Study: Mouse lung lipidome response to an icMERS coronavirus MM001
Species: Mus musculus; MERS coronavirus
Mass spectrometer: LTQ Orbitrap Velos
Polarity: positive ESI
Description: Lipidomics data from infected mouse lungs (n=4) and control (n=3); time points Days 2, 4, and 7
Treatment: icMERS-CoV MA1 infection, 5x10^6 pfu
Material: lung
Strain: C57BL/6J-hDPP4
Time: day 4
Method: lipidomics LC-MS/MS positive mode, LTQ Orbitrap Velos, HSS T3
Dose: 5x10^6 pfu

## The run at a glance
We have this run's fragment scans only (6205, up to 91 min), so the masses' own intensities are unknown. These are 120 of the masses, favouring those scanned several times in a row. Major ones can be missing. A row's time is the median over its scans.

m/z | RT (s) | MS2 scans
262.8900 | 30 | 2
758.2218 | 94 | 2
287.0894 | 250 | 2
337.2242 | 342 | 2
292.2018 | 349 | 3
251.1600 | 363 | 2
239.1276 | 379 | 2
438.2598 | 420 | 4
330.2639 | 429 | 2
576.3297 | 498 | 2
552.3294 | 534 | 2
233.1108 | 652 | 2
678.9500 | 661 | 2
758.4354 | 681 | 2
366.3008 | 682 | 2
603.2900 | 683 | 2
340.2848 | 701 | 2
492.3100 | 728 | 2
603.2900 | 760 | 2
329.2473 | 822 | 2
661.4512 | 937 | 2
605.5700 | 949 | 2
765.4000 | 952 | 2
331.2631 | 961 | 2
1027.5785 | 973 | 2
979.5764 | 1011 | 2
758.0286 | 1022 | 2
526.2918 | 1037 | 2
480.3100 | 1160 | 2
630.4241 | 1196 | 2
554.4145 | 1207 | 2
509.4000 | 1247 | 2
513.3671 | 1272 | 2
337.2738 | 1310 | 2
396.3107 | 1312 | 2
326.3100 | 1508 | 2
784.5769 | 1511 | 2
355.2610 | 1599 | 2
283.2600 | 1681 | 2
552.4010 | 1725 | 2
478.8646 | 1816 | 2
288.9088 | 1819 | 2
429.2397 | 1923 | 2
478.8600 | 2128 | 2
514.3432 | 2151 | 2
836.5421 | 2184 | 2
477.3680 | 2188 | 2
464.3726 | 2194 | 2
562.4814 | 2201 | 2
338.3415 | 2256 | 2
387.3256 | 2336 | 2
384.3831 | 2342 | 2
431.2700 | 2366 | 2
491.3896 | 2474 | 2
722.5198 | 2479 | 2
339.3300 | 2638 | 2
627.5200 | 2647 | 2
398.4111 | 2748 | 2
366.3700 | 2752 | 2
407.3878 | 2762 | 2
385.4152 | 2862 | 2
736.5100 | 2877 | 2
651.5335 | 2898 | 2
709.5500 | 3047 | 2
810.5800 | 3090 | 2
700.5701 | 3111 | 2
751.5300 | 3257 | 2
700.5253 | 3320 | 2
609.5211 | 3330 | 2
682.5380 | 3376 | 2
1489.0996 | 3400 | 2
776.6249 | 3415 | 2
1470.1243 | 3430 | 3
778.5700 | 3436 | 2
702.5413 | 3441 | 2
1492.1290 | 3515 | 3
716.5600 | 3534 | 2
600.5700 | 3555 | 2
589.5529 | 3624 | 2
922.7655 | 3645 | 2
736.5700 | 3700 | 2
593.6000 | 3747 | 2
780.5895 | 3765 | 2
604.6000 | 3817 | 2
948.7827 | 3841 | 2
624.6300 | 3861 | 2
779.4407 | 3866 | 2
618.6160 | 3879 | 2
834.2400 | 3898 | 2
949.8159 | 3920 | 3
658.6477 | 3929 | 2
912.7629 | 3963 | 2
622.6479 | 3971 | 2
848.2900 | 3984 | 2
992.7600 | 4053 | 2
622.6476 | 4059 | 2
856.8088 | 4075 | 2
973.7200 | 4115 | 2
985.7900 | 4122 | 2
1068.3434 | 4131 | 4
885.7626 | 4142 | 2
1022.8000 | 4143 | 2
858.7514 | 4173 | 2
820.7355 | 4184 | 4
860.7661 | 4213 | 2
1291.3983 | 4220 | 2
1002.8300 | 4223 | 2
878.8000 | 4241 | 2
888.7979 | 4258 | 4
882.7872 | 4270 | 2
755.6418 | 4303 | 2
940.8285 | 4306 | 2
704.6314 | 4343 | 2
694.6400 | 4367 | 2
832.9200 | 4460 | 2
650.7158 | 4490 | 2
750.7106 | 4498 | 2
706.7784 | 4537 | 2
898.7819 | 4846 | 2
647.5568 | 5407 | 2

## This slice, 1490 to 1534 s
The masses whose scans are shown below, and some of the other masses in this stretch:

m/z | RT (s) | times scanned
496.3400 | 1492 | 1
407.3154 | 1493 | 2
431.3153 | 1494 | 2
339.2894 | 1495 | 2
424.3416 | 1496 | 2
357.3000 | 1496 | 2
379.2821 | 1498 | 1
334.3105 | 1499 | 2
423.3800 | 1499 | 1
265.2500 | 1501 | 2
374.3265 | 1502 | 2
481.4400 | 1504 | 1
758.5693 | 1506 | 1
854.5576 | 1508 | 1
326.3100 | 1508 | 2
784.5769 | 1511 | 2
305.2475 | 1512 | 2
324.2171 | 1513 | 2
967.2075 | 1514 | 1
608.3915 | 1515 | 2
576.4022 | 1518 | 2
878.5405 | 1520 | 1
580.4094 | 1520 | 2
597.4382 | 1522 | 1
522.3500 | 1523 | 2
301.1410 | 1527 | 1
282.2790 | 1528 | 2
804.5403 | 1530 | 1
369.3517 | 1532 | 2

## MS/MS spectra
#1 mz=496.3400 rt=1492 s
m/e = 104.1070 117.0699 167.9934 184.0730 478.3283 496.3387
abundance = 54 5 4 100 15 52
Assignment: lysophosphatidylcholine; LPC 16:0; C24H50NO7P; [M+H]+.
Annotated peaks:
  104.1070 C5H14NO+
  117.0699 C9H9+
  184.0730 C5H15NO4P+
  478.3283 C24H49NO6P+ loss of H2O
  496.3387 C24H51NO7P+ (precursor)

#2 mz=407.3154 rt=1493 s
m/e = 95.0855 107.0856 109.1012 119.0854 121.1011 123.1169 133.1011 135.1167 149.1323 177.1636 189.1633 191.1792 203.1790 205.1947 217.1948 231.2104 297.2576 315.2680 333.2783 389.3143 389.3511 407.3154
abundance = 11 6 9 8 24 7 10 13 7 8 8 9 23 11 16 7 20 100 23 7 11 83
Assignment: Ion C25H43O4+, likely [M+H]+ of C25H42O4; structure open.
Annotated peaks:
  95.0855 C7H11+
  107.0856 C8H11+
  109.1012 C8H13+
  119.0854 C9H11+
  121.1011 C9H13+
  123.1169 C9H15+
  133.1011 C10H13+
  135.1167 C10H15+
  149.1323 C11H17+
  177.1636 C13H21+
  189.1633 C14H21+
  191.1792 C14H23+
  203.1790 C15H23+
  205.1947 C15H25+
  217.1948 C16H25+
  231.2104 C17H27+
  297.2576 C22H33+
  315.2680 C22H35O+ loss of C3H8O3
  333.2783 C22H37O2+ loss of C3H6O2
  407.3154 C25H43O4+ (precursor)

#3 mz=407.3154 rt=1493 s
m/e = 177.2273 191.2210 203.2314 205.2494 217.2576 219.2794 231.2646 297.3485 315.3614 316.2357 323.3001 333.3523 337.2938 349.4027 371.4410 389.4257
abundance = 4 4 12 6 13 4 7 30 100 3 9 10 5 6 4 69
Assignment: The ion is C25H43O4+. This scan alone may not settle the call. Much of the strong signal is not assigned to this ion.

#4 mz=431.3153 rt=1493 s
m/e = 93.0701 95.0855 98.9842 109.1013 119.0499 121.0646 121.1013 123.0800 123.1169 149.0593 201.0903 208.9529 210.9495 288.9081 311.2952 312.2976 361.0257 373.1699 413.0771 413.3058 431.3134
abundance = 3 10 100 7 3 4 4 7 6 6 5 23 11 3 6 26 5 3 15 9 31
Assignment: Ion formula probably C27H43O4+. Much of the strong signal is not assigned to this ion.

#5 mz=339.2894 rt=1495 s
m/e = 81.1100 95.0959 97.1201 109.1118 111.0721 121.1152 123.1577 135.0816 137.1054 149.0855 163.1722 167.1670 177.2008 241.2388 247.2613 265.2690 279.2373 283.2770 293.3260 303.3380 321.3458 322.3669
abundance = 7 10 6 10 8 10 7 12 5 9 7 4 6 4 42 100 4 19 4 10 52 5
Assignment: The ion is C21H39O3+. This scan alone may not settle the call. Much of the strong signal is not assigned to this ion.

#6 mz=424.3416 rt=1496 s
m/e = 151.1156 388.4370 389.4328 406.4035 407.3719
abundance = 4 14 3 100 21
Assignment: Ion formula probably C25H46NO4+. This scan alone may not settle the call. Much of the strong signal is not assigned to this ion.

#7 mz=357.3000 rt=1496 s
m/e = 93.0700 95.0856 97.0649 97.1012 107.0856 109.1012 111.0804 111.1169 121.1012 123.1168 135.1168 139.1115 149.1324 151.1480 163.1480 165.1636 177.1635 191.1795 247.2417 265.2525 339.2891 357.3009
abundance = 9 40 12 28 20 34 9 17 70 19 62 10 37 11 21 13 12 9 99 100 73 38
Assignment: MG 18:1, C21H40O4, [M+H]+ (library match). Belongs to monoacylglycerol.
Annotated peaks:
  93.0700 C7H9+
  95.0856 C7H11+
  97.0649 C6H9O+
  97.1012 C7H13+
  107.0856 C8H11+
  109.1012 C8H13+
  111.0804 C7H11O+
  111.1169 C8H15+
  121.1012 C9H13+
  123.1168 C9H15+
  135.1168 C10H15+
  139.1115 C9H15O+
  149.1324 C11H17+
  151.1480 C11H19+
  163.1480 C12H19+
  165.1636 C12H21+
  177.1635 C13H21+
  191.1795 C14H23+
  247.2417 C18H31+
  265.2525 C18H33O+ loss of C3H8O3
  339.2891 C21H39O3+ loss of H2O
  357.3009 C21H41O4+ (precursor)

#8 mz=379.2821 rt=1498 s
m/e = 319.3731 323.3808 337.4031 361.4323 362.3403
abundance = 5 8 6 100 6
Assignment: Appears at about the same time as scan 7, and together they fit one molecule, C21H40O4, as [M+H]+ there and [M+Na]+ here. That would make the ion C21H40NaO4+.

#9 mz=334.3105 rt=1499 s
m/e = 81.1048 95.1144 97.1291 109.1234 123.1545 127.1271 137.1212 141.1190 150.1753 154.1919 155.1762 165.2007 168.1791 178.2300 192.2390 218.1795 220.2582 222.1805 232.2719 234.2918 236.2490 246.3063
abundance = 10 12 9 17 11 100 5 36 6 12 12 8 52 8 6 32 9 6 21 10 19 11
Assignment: The ion is C22H40NO+. This scan alone may not settle the call. Much of the strong signal is not assigned to this ion.

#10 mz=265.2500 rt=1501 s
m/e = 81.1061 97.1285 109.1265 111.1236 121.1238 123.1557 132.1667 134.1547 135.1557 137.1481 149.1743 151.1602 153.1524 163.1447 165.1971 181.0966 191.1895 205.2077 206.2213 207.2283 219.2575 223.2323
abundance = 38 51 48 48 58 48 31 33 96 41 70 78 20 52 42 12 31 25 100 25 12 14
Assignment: The ion is C18H33O+. This scan alone may not settle the call. Much of the strong signal is not assigned to this ion.

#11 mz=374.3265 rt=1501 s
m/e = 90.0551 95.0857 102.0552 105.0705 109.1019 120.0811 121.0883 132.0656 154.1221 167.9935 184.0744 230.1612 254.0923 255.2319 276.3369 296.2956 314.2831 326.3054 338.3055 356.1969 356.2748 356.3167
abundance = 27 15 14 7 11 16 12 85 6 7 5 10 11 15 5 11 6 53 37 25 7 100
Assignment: Ion C21H44NO4+, likely [M+H]+ of C21H43NO4; structure open.
Annotated peaks:
  90.0551 C3H8NO2+
  95.0857 C7H11+
  102.0552 C4H8NO2+
  105.0705 C8H9+
  109.1019 C8H13+
  120.0811 C8H10N+
  121.0883 C8H11N+•
  132.0656 C5H10NO3+
  154.1221 C9H16NO+
  255.2319 C16H31O2+
  296.2956 C19H38NO+ loss of C2H6O3
  326.3054 C20H40NO2+ loss of CH4O2
  338.3055 C21H40NO2+ loss of 2 H2O
  356.3167 C21H42NO3+ loss of H2O

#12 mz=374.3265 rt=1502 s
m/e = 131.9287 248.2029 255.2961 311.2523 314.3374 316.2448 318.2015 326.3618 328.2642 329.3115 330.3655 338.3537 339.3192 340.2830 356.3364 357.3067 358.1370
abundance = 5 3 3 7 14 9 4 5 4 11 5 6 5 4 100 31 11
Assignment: The ion is C21H44NO4+. This scan alone may not settle the call. Much of the strong signal is not assigned to this ion.

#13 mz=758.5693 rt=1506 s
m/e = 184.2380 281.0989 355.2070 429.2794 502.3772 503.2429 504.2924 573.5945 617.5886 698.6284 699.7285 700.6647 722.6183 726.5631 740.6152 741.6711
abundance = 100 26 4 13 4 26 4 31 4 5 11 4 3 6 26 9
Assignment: Ion formula probably C42H81NO8P+. Much of the strong signal is not assigned to this ion.

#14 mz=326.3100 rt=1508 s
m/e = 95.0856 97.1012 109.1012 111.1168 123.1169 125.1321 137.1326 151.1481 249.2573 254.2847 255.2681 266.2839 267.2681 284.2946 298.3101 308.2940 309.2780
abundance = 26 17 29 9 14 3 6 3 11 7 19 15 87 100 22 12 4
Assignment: Low-mass fragments fit 123.1169 C9H15+, 111.1168 C8H15+, 109.1012 C8H13+, 97.1012 C7H13+, 95.0856 C7H11+. No confident formula. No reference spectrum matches.

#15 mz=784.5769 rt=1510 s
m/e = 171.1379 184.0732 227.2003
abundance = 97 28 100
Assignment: Likely CCCCCCCCCCCC(=O)OCCOCCOCCOCCOCCOCCOCCOCCOCCOCCOC(=O)CCCCCCC or a close isomer (C40H78O13, [M+NH4]+). Class: Glycerolipids.
Annotated peaks:
  171.1379 C10H19O2+
  227.2003 C14H27O2+

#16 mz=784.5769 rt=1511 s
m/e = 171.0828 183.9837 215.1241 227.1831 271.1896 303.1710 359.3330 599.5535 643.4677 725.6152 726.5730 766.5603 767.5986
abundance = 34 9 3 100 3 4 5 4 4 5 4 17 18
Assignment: The ion is C40H82NO13+. This scan alone may not settle the call. Much of the strong signal is not assigned to this ion.

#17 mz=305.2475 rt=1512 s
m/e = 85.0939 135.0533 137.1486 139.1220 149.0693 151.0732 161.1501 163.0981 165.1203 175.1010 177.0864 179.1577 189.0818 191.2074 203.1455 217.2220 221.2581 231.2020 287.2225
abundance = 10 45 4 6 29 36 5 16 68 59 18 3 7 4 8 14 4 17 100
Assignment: The ion is C20H33O2+. This scan alone may not settle the call. Much of the strong signal is not assigned to this ion.

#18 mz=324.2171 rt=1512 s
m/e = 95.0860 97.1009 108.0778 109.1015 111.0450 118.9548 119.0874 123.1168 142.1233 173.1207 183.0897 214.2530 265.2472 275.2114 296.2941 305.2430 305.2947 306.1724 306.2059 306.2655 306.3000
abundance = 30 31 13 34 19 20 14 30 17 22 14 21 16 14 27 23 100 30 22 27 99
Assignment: Losses from the precursor: H2O to 306.2059. Low-mass fragments fit 142.1233 C8H16NO+, 123.1168 C9H15+, 111.0450 C6H7O2+, 109.1015 C8H13+, 97.1009 C7H13+, 95.0860 C7H11+. No confident formula. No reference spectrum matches.

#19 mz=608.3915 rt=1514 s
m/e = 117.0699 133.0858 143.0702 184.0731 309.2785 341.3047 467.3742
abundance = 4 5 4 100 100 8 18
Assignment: Ion formula probably C30H59NO9P+. Class: Glycerophospholipids.
Annotated peaks:
  117.0699 C9H9+
  133.0858 C6H13O3+
  184.0731 C5H15NO4P+
  309.2785 C20H37O2+
  341.3047 C21H41O3+
  467.3742 C28H51O5+

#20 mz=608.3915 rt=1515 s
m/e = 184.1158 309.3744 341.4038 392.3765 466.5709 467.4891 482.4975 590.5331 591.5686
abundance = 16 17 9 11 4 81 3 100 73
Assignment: Ion formula probably C30H59NO9P+. This scan alone may not settle the call. Much of the strong signal is not assigned to this ion.

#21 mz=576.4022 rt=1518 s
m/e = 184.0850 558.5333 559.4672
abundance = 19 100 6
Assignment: The ion is C30H59NO7P+. This scan alone may not settle the call. Much of the strong signal is not assigned to this ion.

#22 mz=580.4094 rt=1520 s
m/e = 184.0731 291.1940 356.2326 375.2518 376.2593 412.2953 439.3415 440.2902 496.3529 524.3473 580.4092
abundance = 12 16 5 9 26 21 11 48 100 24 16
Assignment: Ion formula probably C35H54N3O4+.
Annotated peaks:
  291.1940 C18H27O3+
  356.2326 C21H30N3O2+
  375.2518 C23H35O4+
  376.2593 C21H34N3O3+
  412.2953 C25H38N3O2+
  440.2902 C26H38N3O3+
  496.3529 C30H46N3O3+ loss of C5H8O
  524.3473 C31H46N3O4+ loss of C4H8
  580.4092 C35H54N3O4+ (precursor)

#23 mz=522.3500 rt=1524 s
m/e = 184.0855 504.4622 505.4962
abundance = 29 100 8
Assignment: The ion is C26H53NO7P+. This scan alone may not settle the call. Much of the strong signal is not assigned to this ion.

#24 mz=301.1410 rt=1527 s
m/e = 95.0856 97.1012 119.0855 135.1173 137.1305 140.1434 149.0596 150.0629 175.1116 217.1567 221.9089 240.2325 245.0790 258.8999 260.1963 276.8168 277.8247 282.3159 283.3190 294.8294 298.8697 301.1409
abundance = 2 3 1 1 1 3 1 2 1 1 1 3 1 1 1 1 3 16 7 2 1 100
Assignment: The ion is C16H22NaO4+. This scan alone may not settle the call.

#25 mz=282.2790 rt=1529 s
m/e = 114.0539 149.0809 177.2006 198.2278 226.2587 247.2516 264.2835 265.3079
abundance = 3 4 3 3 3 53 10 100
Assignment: The ion is C18H36NO+. This scan alone may not settle the call. Much of the strong signal is not assigned to this ion.

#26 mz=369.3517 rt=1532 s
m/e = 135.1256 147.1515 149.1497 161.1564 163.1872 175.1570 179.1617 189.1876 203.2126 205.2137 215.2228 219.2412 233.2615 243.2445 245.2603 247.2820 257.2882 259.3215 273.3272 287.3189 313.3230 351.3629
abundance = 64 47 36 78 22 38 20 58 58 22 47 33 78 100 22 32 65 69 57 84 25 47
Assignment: The ion is C27H45+. This scan alone may not settle the call. Much of the strong signal is not assigned to this ion.

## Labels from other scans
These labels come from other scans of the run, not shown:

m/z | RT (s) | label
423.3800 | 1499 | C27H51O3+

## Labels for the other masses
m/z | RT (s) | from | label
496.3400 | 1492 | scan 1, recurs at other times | LPC 16:0, C24H50NO7P [M+H]+ (perhaps background, or a peak's tail)
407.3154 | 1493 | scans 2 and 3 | probably C25H42O4 [M+H]+
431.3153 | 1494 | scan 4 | tentatively C27H43O4+ (the spectrum may be mixed)
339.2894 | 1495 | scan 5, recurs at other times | probably C21H39O3+ (the spectrum may be mixed) (perhaps background, or a peak's tail)
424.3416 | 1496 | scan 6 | tentatively C25H46NO4+ (the spectrum may be mixed)
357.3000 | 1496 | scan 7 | putatively MG 18:1, C21H40O4 [M+H]+
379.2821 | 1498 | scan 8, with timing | probably [M+Na]+ of the molecule that gives 357.3000 (putatively MG 18:1)
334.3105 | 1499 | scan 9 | probably C22H40NO+ (the spectrum may be mixed)
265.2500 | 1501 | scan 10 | probably C18H33O+ (the spectrum may be mixed)
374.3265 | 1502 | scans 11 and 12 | probably C21H43NO4 [M+H]+
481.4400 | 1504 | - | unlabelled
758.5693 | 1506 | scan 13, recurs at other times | tentatively C42H81NO8P+ (the spectrum may be mixed) (perhaps background, or a peak's tail)
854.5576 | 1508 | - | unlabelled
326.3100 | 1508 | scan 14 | unlabelled
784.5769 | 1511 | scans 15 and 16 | likely CCCCCCCCCCCC(=O)OCCOCCOCCOCCOCCOCCOCCOCCOCCOCCOC(=O)CCCCCCC or an isomer, C40H78O13 [M+NH4]+, usually a lab contaminant
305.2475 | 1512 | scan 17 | probably C20H33O2+ (the spectrum may be mixed)
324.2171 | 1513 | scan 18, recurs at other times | unlabelled (perhaps background, or a peak's tail)
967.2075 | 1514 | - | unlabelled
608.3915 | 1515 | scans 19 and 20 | tentatively C30H59NO9P+
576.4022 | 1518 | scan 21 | probably C30H59NO7P+ (the spectrum may be mixed)
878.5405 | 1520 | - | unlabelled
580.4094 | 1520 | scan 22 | tentatively C35H54N3O4+
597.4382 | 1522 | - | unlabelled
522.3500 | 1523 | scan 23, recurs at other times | probably C26H53NO7P+ (the spectrum may be mixed) (perhaps background, or a peak's tail)
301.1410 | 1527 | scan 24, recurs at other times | probably C16H22NaO4+ (perhaps background, or a peak's tail)
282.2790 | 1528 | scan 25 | probably C18H36NO+ (the spectrum may be mixed)
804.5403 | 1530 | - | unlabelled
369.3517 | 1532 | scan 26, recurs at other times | probably C27H45+ (the spectrum may be mixed) (perhaps background, or a peak's tail)

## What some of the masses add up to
- At 1496 s, 2 masses probably come from one molecule, putatively MG 18:1 (C21H40O4): 357.3000 [M+H]+ and 379.2821 [M+Na]+.